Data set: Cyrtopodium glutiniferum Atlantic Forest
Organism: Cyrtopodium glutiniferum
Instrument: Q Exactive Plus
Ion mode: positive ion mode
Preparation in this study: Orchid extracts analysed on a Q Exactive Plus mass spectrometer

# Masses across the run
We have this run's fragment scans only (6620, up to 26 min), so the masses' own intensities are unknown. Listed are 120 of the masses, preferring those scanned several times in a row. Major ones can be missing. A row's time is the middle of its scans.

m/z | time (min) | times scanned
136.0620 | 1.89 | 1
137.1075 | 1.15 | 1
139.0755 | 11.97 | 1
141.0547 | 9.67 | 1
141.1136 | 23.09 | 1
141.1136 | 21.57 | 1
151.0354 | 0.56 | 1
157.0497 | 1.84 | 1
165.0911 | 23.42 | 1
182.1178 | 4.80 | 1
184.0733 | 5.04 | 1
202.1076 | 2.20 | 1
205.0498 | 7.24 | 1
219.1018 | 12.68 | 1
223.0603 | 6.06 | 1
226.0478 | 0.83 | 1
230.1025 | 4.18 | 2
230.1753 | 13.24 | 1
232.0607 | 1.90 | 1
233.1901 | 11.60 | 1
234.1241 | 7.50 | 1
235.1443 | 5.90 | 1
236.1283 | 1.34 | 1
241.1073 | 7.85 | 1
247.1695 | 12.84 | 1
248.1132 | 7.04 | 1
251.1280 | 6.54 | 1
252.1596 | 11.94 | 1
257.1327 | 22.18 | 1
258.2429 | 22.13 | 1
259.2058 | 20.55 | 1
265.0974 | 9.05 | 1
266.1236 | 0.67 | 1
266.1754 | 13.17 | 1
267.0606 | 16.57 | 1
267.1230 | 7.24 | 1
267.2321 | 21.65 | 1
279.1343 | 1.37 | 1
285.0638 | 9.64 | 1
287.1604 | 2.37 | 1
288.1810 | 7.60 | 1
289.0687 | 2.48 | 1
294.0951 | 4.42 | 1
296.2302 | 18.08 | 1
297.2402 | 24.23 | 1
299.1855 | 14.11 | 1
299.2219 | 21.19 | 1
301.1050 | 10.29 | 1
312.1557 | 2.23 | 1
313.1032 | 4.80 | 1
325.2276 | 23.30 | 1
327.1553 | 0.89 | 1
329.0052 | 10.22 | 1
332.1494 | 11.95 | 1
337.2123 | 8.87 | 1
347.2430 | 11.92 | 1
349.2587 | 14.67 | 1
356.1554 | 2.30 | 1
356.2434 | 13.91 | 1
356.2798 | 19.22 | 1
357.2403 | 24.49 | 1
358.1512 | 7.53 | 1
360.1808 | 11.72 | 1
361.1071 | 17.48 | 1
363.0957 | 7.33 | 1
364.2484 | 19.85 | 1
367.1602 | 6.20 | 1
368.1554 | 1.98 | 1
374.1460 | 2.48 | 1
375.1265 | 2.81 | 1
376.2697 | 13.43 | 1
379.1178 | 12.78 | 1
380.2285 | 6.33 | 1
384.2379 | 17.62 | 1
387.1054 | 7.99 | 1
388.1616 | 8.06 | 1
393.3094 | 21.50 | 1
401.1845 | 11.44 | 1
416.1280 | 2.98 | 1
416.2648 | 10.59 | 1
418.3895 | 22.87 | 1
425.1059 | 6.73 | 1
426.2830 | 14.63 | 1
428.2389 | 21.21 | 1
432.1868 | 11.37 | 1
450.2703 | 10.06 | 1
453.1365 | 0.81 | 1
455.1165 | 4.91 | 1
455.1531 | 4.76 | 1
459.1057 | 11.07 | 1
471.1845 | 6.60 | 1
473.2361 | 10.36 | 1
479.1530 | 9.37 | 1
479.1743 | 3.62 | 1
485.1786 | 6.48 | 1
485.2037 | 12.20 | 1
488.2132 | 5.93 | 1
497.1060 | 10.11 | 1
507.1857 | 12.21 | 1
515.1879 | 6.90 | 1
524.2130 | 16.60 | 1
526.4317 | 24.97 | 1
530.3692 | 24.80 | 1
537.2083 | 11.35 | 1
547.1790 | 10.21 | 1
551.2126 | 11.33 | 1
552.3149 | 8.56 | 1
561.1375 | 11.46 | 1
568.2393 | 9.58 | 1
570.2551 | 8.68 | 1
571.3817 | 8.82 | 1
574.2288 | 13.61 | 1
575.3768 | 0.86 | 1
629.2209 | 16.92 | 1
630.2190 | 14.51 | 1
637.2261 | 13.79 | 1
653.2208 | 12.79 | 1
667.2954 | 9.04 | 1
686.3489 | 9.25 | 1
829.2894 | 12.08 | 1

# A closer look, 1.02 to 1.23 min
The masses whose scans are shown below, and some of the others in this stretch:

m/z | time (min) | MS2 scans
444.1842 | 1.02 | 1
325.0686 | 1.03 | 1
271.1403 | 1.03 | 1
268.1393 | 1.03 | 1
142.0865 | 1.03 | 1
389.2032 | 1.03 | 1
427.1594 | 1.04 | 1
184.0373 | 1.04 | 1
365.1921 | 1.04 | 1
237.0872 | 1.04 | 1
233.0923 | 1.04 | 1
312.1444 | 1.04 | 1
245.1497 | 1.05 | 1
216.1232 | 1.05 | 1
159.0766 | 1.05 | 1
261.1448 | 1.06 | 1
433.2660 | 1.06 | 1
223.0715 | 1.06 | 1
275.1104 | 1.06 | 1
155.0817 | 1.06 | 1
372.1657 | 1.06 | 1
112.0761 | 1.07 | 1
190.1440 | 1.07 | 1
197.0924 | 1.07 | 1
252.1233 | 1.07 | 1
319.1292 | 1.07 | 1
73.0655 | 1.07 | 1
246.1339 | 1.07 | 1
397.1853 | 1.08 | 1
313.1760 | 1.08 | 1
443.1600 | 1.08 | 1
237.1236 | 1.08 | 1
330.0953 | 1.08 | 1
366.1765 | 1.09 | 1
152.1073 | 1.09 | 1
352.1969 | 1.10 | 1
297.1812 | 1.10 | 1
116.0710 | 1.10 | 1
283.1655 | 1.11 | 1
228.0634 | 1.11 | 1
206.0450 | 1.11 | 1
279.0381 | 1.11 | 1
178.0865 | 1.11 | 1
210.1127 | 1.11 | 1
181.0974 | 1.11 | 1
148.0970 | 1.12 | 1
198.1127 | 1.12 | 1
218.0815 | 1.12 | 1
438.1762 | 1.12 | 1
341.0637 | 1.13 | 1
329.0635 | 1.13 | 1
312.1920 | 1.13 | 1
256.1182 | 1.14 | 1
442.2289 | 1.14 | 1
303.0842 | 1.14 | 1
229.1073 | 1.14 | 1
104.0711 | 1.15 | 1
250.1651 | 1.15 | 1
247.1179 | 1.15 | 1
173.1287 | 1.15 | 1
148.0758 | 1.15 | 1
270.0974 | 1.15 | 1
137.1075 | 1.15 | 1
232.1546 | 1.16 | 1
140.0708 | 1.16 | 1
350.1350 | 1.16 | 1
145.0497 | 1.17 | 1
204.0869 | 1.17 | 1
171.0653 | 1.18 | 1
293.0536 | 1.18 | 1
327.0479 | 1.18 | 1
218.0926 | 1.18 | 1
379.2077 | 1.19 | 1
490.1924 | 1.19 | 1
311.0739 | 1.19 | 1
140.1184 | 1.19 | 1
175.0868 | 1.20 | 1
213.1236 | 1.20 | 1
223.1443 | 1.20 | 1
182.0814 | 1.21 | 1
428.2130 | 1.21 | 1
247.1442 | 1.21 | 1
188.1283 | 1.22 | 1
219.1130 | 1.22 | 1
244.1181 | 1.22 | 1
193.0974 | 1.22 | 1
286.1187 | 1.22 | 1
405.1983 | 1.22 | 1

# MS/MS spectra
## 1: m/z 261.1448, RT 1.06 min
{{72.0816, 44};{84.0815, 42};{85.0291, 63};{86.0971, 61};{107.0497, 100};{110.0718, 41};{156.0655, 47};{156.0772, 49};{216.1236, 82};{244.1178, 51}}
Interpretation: Composition C11H21N2O5+; not identified further.
Annotated peaks:
  216.1236 C10H18NO4+ (loss of CH3NO)
  156.0655 C7H10NO3+
  107.0497 C7H7O+
  86.0971 C5H12N+
  85.0291 C4H5O2+
  84.0815 C5H10N+
  72.0816 C4H10N+

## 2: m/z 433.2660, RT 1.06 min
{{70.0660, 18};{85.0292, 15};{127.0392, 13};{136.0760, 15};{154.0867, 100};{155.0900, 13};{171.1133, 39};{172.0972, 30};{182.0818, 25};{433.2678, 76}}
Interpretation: Low-mass fragments fit 172.0972 C8H14NO3+, 171.1133 C8H15N2O2+, 154.0867 C8H12NO2+, 136.0760 C8H10NO+, 127.0392 C6H7O3+, 85.0292 C4H5O2+. Formula candidates: C19H37N4O7+ 0.29.

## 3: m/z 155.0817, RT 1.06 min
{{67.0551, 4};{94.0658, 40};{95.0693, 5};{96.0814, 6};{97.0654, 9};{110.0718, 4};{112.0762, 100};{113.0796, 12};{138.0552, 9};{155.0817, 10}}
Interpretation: C7H11N2O2+; most likely C7H10N2O2 as [M+H]+. No structure assigned.
Annotated peaks:
  155.0817 C7H11N2O2+ precursor
  138.0552 C7H8NO2+ (loss of NH3)
  112.0762 C6H10NO+ (loss of HNCO)
  97.0654 C6H9O+ (loss of CH2N2O)
  96.0814 C6H10N+ (loss of CHNO2)
  94.0658 C6H8N+ (loss of CH3NO2)

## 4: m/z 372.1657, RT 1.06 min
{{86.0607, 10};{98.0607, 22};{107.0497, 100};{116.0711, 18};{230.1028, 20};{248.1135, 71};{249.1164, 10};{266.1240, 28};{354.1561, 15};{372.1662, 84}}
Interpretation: Composition C17H26NO8+; not identified further.
Annotated peaks:
  372.1662 C17H26NO8+ precursor
  354.1561 C17H24NO7+ (loss of H2O)
  266.1240 C10H20NO7+
  248.1135 C10H18NO6+
  230.1028 C10H16NO5+
  116.0711 C5H10NO2+
  107.0497 C7H7O+
  98.0607 C5H8NO+
  86.0607 C4H8NO+

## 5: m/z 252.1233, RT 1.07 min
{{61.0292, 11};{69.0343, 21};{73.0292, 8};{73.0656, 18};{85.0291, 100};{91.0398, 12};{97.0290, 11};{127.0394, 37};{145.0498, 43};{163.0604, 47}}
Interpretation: Low-mass fragments fit 145.0498 C6H9O4+, 127.0394 C6H7O3+, 97.0290 C5H5O2+, 91.0398 C3H7O3+, 85.0291 C4H5O2+.

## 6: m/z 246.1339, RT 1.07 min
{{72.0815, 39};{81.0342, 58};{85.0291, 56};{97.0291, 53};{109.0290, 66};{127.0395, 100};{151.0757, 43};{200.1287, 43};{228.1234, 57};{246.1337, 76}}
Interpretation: Composition C11H20NO5+; not identified further.
Annotated peaks:
  246.1337 C11H20NO5+ precursor
  228.1234 C11H18NO4+ (loss of H2O)
  200.1287 C10H18NO3+ (loss of CH2O2)
  151.0757 C9H11O2+
  127.0395 C6H7O3+
  109.0290 C6H5O2+
  97.0291 C5H5O2+
  85.0291 C4H5O2+
  81.0342 C5H5O+
  72.0815 C4H10N+

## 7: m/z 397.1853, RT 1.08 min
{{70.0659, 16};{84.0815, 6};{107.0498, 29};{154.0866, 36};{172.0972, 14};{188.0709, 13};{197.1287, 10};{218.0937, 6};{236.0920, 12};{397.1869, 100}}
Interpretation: Low-mass fragments fit 172.0972 C8H14NO3+, 154.0866 C8H12NO2+, 107.0498 C7H7O+, 84.0815 C5H10N+. Possible markers: 84.0815 (lysine or pipecolate immonium).

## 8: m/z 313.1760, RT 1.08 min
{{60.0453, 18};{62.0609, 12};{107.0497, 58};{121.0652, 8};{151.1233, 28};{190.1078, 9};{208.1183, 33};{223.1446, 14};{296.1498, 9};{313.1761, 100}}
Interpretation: Best ion formula, uncertain: C15H25N2O5+.
Annotated peaks:
  313.1761 C15H25N2O5+ precursor
  296.1498 C15H22NO5+ (loss of NH3)
  223.1446 C12H19N2O2+ (loss of C3H6O3)
  208.1183 C8H18NO5+
  190.1078 C8H16NO4+
  151.1233 C9H15N2+
  121.0652 C8H9O+
  107.0497 C7H7O+
  62.0609 C2H8NO+
  60.0453 C2H6NO+

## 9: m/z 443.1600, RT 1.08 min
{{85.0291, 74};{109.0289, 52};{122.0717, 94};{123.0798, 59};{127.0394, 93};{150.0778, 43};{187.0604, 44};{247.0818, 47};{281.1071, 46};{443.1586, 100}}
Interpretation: Neutral losses: C6H10O5 to 281.1071. Low-mass fragments fit 150.0778 C6H8N5+, 127.0394 C6H7O3+, 122.0717 C6H8N3+, 109.0289 C6H5O2+, 85.0291 C4H5O2+. Formula candidates: C18H27N4O7S+ 0.17.

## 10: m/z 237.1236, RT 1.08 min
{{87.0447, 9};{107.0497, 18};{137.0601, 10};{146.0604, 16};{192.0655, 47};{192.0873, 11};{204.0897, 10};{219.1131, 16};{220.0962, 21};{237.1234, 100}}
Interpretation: C12H17N2O3+; most likely C12H16N2O3 as [M+H]+. No structure assigned.
Annotated peaks:
  237.1234 C12H17N2O3+ precursor
  219.1131 C12H15N2O2+ (loss of H2O)
  204.0897 C11H12N2O2+•
  192.0655 C10H10NO3+ (loss of C2H7N)
  146.0604 C9H8NO+ (loss of C3H9NO2)
  137.0601 C8H9O2+
  107.0497 C7H7O+
  87.0447 C4H7O2+

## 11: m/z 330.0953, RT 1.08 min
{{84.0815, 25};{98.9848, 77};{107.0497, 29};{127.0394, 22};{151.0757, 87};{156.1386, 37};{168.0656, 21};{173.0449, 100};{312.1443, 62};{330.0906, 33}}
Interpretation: Low-mass fragments fit 173.0449 C7H9O5+, 127.0394 C6H7O3+, 107.0497 C7H7O+, 84.0815 C5H10N+. Possible markers: 84.0815 (lysine or pipecolate immonium). Formula candidates: C10H21NO9P+ 0.49.

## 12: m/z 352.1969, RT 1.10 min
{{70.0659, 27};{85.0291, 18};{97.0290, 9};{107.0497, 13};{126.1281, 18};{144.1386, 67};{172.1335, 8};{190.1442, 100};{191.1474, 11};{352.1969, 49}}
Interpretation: Composition C15H30NO8+; not identified further.
Annotated peaks:
  352.1969 C15H30NO8+ precursor
  190.1442 C9H20NO3+
  172.1335 C9H18NO2+
  144.1386 C8H18NO+
  126.1281 C8H16N+
  107.0497 C7H7O+
  97.0290 C5H5O2+
  85.0291 C4H5O2+
  70.0659 C4H8N+

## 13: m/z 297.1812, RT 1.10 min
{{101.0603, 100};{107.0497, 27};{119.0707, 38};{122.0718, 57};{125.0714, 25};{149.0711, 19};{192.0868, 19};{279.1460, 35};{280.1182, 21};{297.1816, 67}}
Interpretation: Best ion formula, uncertain: C15H25N2O4+.
Annotated peaks:
  297.1816 C15H25N2O4+ precursor
  149.0711 C8H9N2O+
  125.0714 C6H9N2O+
  119.0707 C5H11O3+
  107.0497 C7H7O+
  101.0603 C5H9O2+

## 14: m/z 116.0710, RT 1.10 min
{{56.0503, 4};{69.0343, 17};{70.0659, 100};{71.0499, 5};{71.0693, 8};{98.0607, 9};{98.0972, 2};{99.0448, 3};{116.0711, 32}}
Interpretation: [M+H]+ of C5H9NO2; a weak lead is Proline, O=C(O)C1CCCN1 or something close to it.
Chance of each structure for C5H9NO2 [M+H]+:
  Proline, O=C(O)C1CCCN1, p=0.29
  something else, p=0.71
Annotated peaks:
  116.0711 C5H10NO2+ precursor
  98.0607 C5H8NO+ (loss of H2O)
  71.0499 C4H7O+ (loss of CH3NO)
  70.0659 C4H8N+ (loss of CH2O2)
  69.0343 C4H5O+ (loss of CH5NO)
  56.0503 C3H6N+ (loss of C2H4O2)

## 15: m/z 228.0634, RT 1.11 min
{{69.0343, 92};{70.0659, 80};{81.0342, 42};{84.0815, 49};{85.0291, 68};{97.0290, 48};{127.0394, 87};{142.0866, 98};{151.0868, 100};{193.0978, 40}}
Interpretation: Composition C11H11NNaO3+; not identified further. This ion alone may not settle the call.
Annotated peaks:
  127.0394 C6H7O3+
  97.0290 C5H5O2+
  85.0291 C4H5O2+
  81.0342 C5H5O+
  70.0659 C4H8N+
  69.0343 C4H5O+

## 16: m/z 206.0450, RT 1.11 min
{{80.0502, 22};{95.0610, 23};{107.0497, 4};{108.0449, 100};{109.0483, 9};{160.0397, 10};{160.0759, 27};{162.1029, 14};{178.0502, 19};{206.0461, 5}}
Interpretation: Composition C10H8NO4+; not identified further.
Annotated peaks:
  206.0461 C10H8NO4+ precursor
  178.0502 C9H8NO3+ (loss of CO)
  160.0397 C9H6NO2+ (loss of CH2O2)
  108.0449 C6H6NO+ (loss of C4H2O3)
  107.0497 C7H7O+ (loss of C3HNO3)

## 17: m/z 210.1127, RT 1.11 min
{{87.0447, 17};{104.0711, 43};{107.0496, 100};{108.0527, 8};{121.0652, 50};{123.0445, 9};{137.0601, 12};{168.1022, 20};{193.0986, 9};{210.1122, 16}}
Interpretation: Composition C11H16NO3+; not identified further.
Annotated peaks:
  210.1122 C11H16NO3+ precursor
  168.1022 C9H14NO2+ (loss of C2H2O)
  137.0601 C8H9O2+ (loss of C3H7NO)
  123.0445 C7H7O2+ (loss of C4H9NO)
  121.0652 C8H9O+ (loss of C3H7NO2)
  107.0496 C7H7O+
  104.0711 C4H10NO2+
  87.0447 C4H7O2+

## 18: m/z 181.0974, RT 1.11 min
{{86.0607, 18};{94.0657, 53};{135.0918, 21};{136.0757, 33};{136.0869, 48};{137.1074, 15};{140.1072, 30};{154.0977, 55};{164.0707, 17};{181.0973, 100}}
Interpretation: Composition C9H13N2O2+; not identified further.
Annotated peaks:
  181.0973 C9H13N2O2+ precursor
  164.0707 C9H10NO2+ (loss of NH3)
  137.1074 C8H13N2+ (loss of CO2)
  136.0757 C8H10NO+ (loss of CH3NO)
  135.0918 C8H11N2+ (loss of CH2O2)
  94.0657 C6H8N+ (loss of C3H5NO2)
  86.0607 C4H8NO+ (loss of C5H5NO)

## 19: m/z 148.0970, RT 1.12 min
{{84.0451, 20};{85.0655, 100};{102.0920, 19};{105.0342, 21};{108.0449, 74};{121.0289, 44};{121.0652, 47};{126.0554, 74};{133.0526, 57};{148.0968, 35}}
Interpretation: Composition C6H14NO3+; not identified further.

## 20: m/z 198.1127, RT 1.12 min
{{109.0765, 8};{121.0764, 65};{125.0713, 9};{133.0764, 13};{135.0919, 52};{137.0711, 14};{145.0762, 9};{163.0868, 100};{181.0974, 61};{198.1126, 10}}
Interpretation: Composition C10H16NO3+; not identified further. A better scan would help confirm this. Some main peaks are unassigned, so the spectrum may be mixed.

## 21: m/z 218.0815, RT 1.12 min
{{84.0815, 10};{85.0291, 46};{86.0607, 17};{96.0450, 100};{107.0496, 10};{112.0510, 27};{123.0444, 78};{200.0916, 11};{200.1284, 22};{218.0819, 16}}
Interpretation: Best ion formula, uncertain: C12H12NO3+.
Annotated peaks:
  218.0819 C12H12NO3+ precursor
  123.0444 C7H7O2+ (loss of C5H5NO)
  107.0496 C7H7O+
  96.0450 C5H6NO+
  86.0607 C4H8NO+
  85.0291 C4H5O2+

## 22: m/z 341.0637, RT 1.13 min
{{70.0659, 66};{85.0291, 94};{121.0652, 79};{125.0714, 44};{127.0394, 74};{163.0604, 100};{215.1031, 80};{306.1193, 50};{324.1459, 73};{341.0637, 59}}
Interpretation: Low-mass fragments fit 127.0394 C6H7O3+, 125.0714 C6H9N2O+, 121.0652 C8H9O+, 85.0291 C4H5O2+.

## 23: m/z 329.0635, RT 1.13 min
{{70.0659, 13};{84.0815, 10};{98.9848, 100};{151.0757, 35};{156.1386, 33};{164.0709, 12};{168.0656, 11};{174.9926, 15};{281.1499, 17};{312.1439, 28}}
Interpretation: Low-mass fragments fit 84.0815 C5H10N+, 70.0659 C4H8N+.

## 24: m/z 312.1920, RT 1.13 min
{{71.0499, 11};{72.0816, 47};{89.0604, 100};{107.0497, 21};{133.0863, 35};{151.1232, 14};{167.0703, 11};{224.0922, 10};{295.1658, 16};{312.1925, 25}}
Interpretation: Best ion formula, uncertain: C15H26N3O4+.
Annotated peaks:
  312.1925 C15H26N3O4+ precursor
  295.1658 C15H23N2O4+ (loss of NH3)
  224.0922 C11H14NO4+ (loss of C4H12N2)
  167.0703 C9H11O3+
  151.1232 C9H15N2+
  107.0497 C7H7O+
  72.0816 C4H10N+
  71.0499 C4H7O+

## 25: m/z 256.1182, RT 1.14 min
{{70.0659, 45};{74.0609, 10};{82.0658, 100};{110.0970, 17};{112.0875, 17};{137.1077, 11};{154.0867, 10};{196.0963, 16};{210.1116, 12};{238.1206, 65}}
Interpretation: Best ion formula, uncertain: C12H18NO5+.
Annotated peaks:
  154.0867 C8H12NO2+
  110.0970 C7H12N+
  82.0658 C5H8N+
  74.0609 C3H8NO+
  70.0659 C4H8N+

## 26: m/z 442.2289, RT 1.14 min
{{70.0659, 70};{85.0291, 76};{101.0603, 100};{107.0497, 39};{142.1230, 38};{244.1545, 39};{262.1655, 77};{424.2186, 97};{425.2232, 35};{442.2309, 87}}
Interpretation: Composition C18H36NO11+; not identified further.
Annotated peaks:
  442.2309 C18H36NO11+ precursor
  424.2186 C18H34NO10+ (loss of H2O)
  262.1655 C12H24NO5+
  244.1545 C12H22NO4+
  142.1230 C8H16NO+
  107.0497 C7H7O+
  101.0603 C5H9O2+
  85.0291 C4H5O2+
  70.0659 C4H8N+

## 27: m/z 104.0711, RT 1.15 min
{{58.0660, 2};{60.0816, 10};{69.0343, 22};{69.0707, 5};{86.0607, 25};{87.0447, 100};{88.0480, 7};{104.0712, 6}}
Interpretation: Composition C4H10NO2+; not identified further.
Annotated peaks:
  104.0712 C4H10NO2+ precursor
  87.0447 C4H7O2+ (loss of NH3)
  86.0607 C4H8NO+ (loss of H2O)
  69.0343 C4H5O+ (loss of H2O + NH3)
  60.0816 C3H10N+ (loss of CO2)

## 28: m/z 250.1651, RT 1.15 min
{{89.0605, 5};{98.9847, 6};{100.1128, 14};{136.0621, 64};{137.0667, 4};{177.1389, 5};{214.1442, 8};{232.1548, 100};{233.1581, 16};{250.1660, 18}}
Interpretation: C11H24NO5+; most likely C11H23NO5 as [M+H]+. No structure assigned.
Annotated peaks:
  250.1660 C11H24NO5+ precursor
  232.1548 C11H22NO4+ (loss of H2O)
  214.1442 C11H20NO3+ (loss of 2 H2O)
  100.1128 C6H14N+
  89.0605 C4H9O2+

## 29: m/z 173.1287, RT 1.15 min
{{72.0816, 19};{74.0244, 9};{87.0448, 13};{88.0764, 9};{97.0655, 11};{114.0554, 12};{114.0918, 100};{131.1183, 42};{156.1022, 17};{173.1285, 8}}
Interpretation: Composition C8H17N2O2+; not identified further.
Annotated peaks:
  173.1285 C8H17N2O2+ precursor
  156.1022 C8H14NO2+ (loss of NH3)
  131.1183 C6H15N2O+ (loss of C2H2O)
  114.0918 C6H12NO+ (loss of C2H5NO)
  114.0554 C5H8NO2+ (loss of C3H9N)
  97.0655 C6H9O+ (loss of C2H8N2O)
  88.0764 C4H10NO+ (loss of C4H7NO)
  87.0448 C4H7O2+ (loss of C4H10N2)
  74.0244 C2H4NO2+ (loss of C6H13N)
  72.0816 C4H10N+

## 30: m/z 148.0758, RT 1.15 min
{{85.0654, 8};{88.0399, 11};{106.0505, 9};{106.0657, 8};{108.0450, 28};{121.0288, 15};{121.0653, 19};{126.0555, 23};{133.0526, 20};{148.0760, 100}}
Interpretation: Composition C9H10NO+; not identified further.
Annotated peaks:
  148.0760 C9H10NO+ precursor
  133.0526 C8H7NO+•
  121.0653 C8H9O+ (loss of HCN)
  108.0450 C6H6NO+ (loss of C3H4)
  106.0657 C7H8N+ (loss of C2H2O)

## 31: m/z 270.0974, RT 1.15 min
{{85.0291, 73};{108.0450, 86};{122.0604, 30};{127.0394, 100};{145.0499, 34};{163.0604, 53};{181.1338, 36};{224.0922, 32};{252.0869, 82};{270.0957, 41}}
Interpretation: Composition C12H16NO6+; not identified further.
Annotated peaks:
  270.0957 C12H16NO6+ precursor
  252.0869 C12H14NO5+ (loss of H2O)
  224.0922 C11H14NO4+ (loss of CH2O2)
  163.0604 C6H11O5+
  145.0499 C6H9O4+
  127.0394 C6H7O3+
  122.0604 C7H8NO+
  108.0450 C6H6NO+
  85.0291 C4H5O2+

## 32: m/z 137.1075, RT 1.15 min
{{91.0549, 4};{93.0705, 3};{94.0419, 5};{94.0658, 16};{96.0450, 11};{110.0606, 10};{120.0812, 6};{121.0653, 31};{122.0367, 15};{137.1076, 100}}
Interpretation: Composition C8H13N2+; not identified further.

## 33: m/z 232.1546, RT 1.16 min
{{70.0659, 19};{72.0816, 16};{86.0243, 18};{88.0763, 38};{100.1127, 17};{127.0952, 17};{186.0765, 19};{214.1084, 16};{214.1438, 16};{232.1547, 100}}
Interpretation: Composition C11H22NO4+; not identified further.
Annotated peaks:
  232.1547 C11H22NO4+ precursor
  214.1438 C11H20NO3+ (loss of H2O)
  100.1127 C6H14N+
  88.0763 C4H10NO+
  86.0243 C3H4NO2+
  72.0816 C4H10N+
  70.0659 C4H8N+

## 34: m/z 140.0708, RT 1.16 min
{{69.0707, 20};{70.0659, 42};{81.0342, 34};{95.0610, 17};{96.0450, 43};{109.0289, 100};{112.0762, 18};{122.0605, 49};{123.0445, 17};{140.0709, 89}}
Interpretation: Composition C7H10NO2+; not identified further.
Annotated peaks:
  140.0709 C7H10NO2+ precursor
  123.0445 C7H7O2+ (loss of NH3)
  122.0605 C7H8NO+ (loss of H2O)
  112.0762 C6H10NO+ (loss of CO)
  109.0289 C6H5O2+ (loss of CH5N)
  96.0450 C5H6NO+ (loss of C2H4O)
  81.0342 C5H5O+ (loss of C2H5NO)
  70.0659 C4H8N+ (loss of C3H2O2)
  69.0707 C5H9+ (loss of C2HNO2)

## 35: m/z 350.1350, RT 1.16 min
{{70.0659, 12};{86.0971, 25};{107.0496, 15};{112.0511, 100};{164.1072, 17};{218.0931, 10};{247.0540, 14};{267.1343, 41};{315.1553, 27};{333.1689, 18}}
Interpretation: Neutral losses: C5H8O4 to 218.0931. Formula candidates: C16H20N3O6+ 0.56. The first would be C16H19N3O6 as [M+H]+. Assuming C16H20N3O6+: assigned product ions: 267.1343 C13H19N2O4+, 218.0931 C11H12N3O2+, 164.1072 C10H14NO+, 112.0511 C4H6N3O+, 107.0496 C7H7O+, 86.0971 C5H12N+, 70.0659 C4H8N+.

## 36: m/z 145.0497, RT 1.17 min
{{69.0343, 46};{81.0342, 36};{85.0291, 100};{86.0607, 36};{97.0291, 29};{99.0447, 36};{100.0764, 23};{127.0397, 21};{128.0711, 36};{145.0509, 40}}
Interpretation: Composition C6H9O4+; not identified further.
Annotated peaks:
  145.0509 C6H9O4+ precursor
  127.0397 C6H7O3+ (loss of H2O)
  99.0447 C5H7O2+ (loss of CH2O2)
  97.0291 C5H5O2+ (loss of CH4O2)
  85.0291 C4H5O2+ (loss of C2H4O2)
  81.0342 C5H5O+ (loss of CH2O2 + H2O)
  69.0343 C4H5O+ (loss of C2H4O3)

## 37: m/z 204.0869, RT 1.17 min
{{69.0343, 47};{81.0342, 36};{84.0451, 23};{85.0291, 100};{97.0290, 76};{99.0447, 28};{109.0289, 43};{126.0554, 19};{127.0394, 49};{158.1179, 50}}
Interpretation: Composition C8H14NO5+; not identified further.
Chance of each structure:
  N#CCC1OC(CO)C(O)C(O)C1O as [M+H]+, p=0.07
  N-Acetyl-glucopyranosylamine, CC(=O)NC1OC(CO)C(O)C(O)C1O as [M+H-H2O]+, p=0.06
  CC1=NC2OC(CO)C(O)C(O)C2O1 as [M+H]+, p=0.05
  something else, p=0.82
Annotated peaks:
  127.0394 C6H7O3+ (loss of C2H7NO2)
  126.0554 C6H8NO2+ (loss of C2H6O3)
  109.0289 C6H5O2+
  99.0447 C5H7O2+
  97.0290 C5H5O2+
  85.0291 C4H5O2+
  84.0451 C4H6NO+
  81.0342 C5H5O+
  69.0343 C4H5O+

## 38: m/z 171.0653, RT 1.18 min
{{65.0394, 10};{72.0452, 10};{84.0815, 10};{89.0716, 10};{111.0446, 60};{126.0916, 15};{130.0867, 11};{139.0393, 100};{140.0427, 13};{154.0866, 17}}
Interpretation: C8H11O4+; most likely C8H10O4 as [M+H]+. No structure assigned.
Annotated peaks:
  139.0393 C7H7O3+ (loss of CH4O)
  111.0446 C6H7O2+ (loss of C2H4O2)
  65.0394 C5H5+

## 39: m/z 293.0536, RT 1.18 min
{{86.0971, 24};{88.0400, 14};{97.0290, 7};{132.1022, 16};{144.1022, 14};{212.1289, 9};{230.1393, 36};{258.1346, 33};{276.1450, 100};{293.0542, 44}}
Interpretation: Low-mass fragments fit 144.1022 C7H14NO2+, 97.0290 C5H5O2+, 88.0400 C3H6NO2+, 86.0971 C5H12N+. Possible markers: 86.0971 (leucine or isoleucine immonium).

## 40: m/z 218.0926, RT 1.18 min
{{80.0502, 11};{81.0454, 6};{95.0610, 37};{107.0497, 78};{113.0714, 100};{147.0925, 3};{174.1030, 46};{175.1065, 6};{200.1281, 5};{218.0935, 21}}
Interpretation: C11H12N3O2+; most likely C11H11N3O2 as [M+H]+. No structure assigned.
Annotated peaks:
  218.0935 C11H12N3O2+ precursor
  174.1030 C10H12N3+ (loss of CO2)
  113.0714 C5H9N2O+
  107.0497 C7H7O+
  95.0610 C5H7N2+
  81.0454 C4H5N2+
  80.0502 C5H6N+

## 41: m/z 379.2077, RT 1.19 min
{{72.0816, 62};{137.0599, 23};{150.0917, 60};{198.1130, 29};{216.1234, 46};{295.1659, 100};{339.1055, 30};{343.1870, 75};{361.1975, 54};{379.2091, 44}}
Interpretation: C16H31N2O8+; most likely C16H30N2O8 as [M+H]+. No structure assigned.
Chance of each structure for C16H30N2O8 [M+H]+:
  CC(C)C(NC(=O)C(NCC(=O)C(O)C(O)C(O)CO)C(C)C)C(=O)O (in silico), p=0.12
  CC(C)C(NC(=O)C(NCC1(O)OC(CO)C(O)C1O)C(C)C)C(=O)O (in silico), p=0.04
  something else, p=0.84
Annotated peaks:
  379.2091 C16H31N2O8+ precursor
  361.1975 C16H29N2O7+ (loss of H2O)
  343.1870 C16H27N2O6+ (loss of 2 H2O)
  295.1659 C15H23N2O4+
  216.1234 C10H18NO4+
  198.1130 C10H16NO3+
  150.0917 C9H12NO+
  137.0599 C8H9O2+
  72.0816 C4H10N+

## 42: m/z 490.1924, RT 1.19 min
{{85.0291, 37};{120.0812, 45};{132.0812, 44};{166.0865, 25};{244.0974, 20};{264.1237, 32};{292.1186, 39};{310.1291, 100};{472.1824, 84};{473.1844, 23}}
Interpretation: Composition C21H32NO12+; not identified further.
Annotated peaks:
  472.1824 C21H30NO11+ (loss of H2O)
  310.1291 C15H20NO6+
  292.1186 C15H18NO5+
  264.1237 C14H18NO4+
  244.0974 C14H14NO3+
  166.0865 C9H12NO2+
  132.0812 C9H10N+
  120.0812 C8H10N+
  85.0291 C4H5O2+

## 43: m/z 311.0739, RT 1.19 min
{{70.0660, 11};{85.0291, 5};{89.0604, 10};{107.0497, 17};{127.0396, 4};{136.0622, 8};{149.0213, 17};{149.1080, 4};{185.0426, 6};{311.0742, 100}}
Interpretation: Neutral losses: C6H10O5 to 149.0213. Low-mass fragments fit 136.0622 C5H6N5+, 127.0396 C6H7O3+, 107.0497 C7H7O+, 89.0604 C4H9O2+, 85.0291 C4H5O2+. Possible markers: 136.0622 (protonated adenine), 89.0604 (polyethylene glycol unit).

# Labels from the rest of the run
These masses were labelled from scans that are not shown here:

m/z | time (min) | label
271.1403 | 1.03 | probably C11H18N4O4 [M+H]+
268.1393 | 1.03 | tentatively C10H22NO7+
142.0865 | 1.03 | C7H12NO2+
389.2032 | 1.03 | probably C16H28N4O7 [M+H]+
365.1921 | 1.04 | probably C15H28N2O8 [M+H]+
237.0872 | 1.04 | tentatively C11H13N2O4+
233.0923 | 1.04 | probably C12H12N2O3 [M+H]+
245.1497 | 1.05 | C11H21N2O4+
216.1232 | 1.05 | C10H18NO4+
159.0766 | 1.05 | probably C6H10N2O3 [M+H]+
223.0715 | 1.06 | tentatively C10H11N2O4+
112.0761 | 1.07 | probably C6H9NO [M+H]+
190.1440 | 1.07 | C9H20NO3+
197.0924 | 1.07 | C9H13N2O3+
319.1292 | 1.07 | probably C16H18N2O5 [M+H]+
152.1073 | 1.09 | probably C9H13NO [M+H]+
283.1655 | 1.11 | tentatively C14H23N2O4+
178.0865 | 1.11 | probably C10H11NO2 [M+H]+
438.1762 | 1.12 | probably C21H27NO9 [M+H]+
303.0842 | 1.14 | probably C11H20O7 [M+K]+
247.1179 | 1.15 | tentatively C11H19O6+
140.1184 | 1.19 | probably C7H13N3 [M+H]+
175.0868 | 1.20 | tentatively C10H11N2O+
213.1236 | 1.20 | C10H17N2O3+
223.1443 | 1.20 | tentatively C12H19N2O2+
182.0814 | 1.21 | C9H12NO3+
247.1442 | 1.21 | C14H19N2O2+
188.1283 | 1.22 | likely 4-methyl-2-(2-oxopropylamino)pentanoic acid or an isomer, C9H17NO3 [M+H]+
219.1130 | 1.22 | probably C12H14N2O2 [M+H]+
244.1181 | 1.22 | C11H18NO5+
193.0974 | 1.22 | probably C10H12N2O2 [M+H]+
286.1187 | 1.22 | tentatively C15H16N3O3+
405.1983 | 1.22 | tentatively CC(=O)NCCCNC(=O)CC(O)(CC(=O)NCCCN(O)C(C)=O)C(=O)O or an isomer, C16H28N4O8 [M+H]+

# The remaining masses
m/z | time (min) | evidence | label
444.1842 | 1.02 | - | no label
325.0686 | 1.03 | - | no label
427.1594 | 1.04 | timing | probably [M+K]+ of the molecule that gives 389.2032 (C16H28N4O7)
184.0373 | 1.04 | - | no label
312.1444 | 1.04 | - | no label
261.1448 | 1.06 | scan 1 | C11H21N2O5+
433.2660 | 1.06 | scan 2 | no label
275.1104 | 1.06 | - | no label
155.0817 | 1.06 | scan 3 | probably C7H10N2O2 [M+H]+
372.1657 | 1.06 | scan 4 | C17H26NO8+
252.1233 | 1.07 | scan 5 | no label
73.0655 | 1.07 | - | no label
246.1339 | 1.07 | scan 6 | C11H20NO5+
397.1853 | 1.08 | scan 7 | no label
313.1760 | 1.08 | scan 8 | tentatively C15H25N2O5+
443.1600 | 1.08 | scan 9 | no label
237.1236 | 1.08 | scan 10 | probably C12H16N2O3 [M+H]+
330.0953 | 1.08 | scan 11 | no label
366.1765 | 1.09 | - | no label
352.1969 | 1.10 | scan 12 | C15H30NO8+
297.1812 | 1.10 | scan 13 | tentatively C15H25N2O4+
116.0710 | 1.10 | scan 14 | tentatively Proline or an isomer, C5H9NO2 [M+H]+
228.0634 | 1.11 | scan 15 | probably C11H11NNaO3+
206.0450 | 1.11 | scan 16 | C10H8NO4+
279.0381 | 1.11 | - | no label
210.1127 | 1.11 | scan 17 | C11H16NO3+
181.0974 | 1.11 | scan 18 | C9H13N2O2+
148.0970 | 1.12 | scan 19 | probably C6H14NO3+
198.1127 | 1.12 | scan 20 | probably C10H16NO3+ (the spectrum may be mixed)
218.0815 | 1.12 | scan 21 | tentatively C12H12NO3+
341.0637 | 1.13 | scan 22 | no label
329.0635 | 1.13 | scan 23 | no label
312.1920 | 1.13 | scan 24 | tentatively C15H26N3O4+
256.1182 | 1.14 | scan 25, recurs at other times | tentatively C12H18NO5+ (perhaps background, or a peak's tail)
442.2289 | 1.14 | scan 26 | C18H36NO11+
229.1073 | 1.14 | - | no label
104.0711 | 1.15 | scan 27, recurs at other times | C4H10NO2+ (perhaps background, or a peak's tail)
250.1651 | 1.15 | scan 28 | probably C11H23NO5 [M+H]+
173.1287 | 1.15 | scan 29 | C8H17N2O2+
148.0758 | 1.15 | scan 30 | C9H10NO+
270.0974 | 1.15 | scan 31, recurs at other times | C12H16NO6+ (perhaps background, or a peak's tail)
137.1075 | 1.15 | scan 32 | probably C8H13N2+
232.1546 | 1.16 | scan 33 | C11H22NO4+
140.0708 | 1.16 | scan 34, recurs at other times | C7H10NO2+ (perhaps background, or a peak's tail)
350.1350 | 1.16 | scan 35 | no label
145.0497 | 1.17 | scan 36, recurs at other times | C6H9O4+ (perhaps background, or a peak's tail)
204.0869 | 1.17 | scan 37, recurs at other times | C8H14NO5+ (perhaps background, or a peak's tail)
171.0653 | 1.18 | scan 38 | probably C8H10O4 [M+H]+
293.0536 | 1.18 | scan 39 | no label
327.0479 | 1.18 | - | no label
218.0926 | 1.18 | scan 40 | probably C11H11N3O2 [M+H]+
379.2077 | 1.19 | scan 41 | probably C16H30N2O8 [M+H]+
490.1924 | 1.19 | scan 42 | C21H32NO12+
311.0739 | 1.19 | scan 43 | no label
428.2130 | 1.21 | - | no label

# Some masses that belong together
- At 1.03 min, 2 masses probably come from one molecule, C16H28N4O7: 389.2032 [M+H]+ and 427.1594 [M+K]+.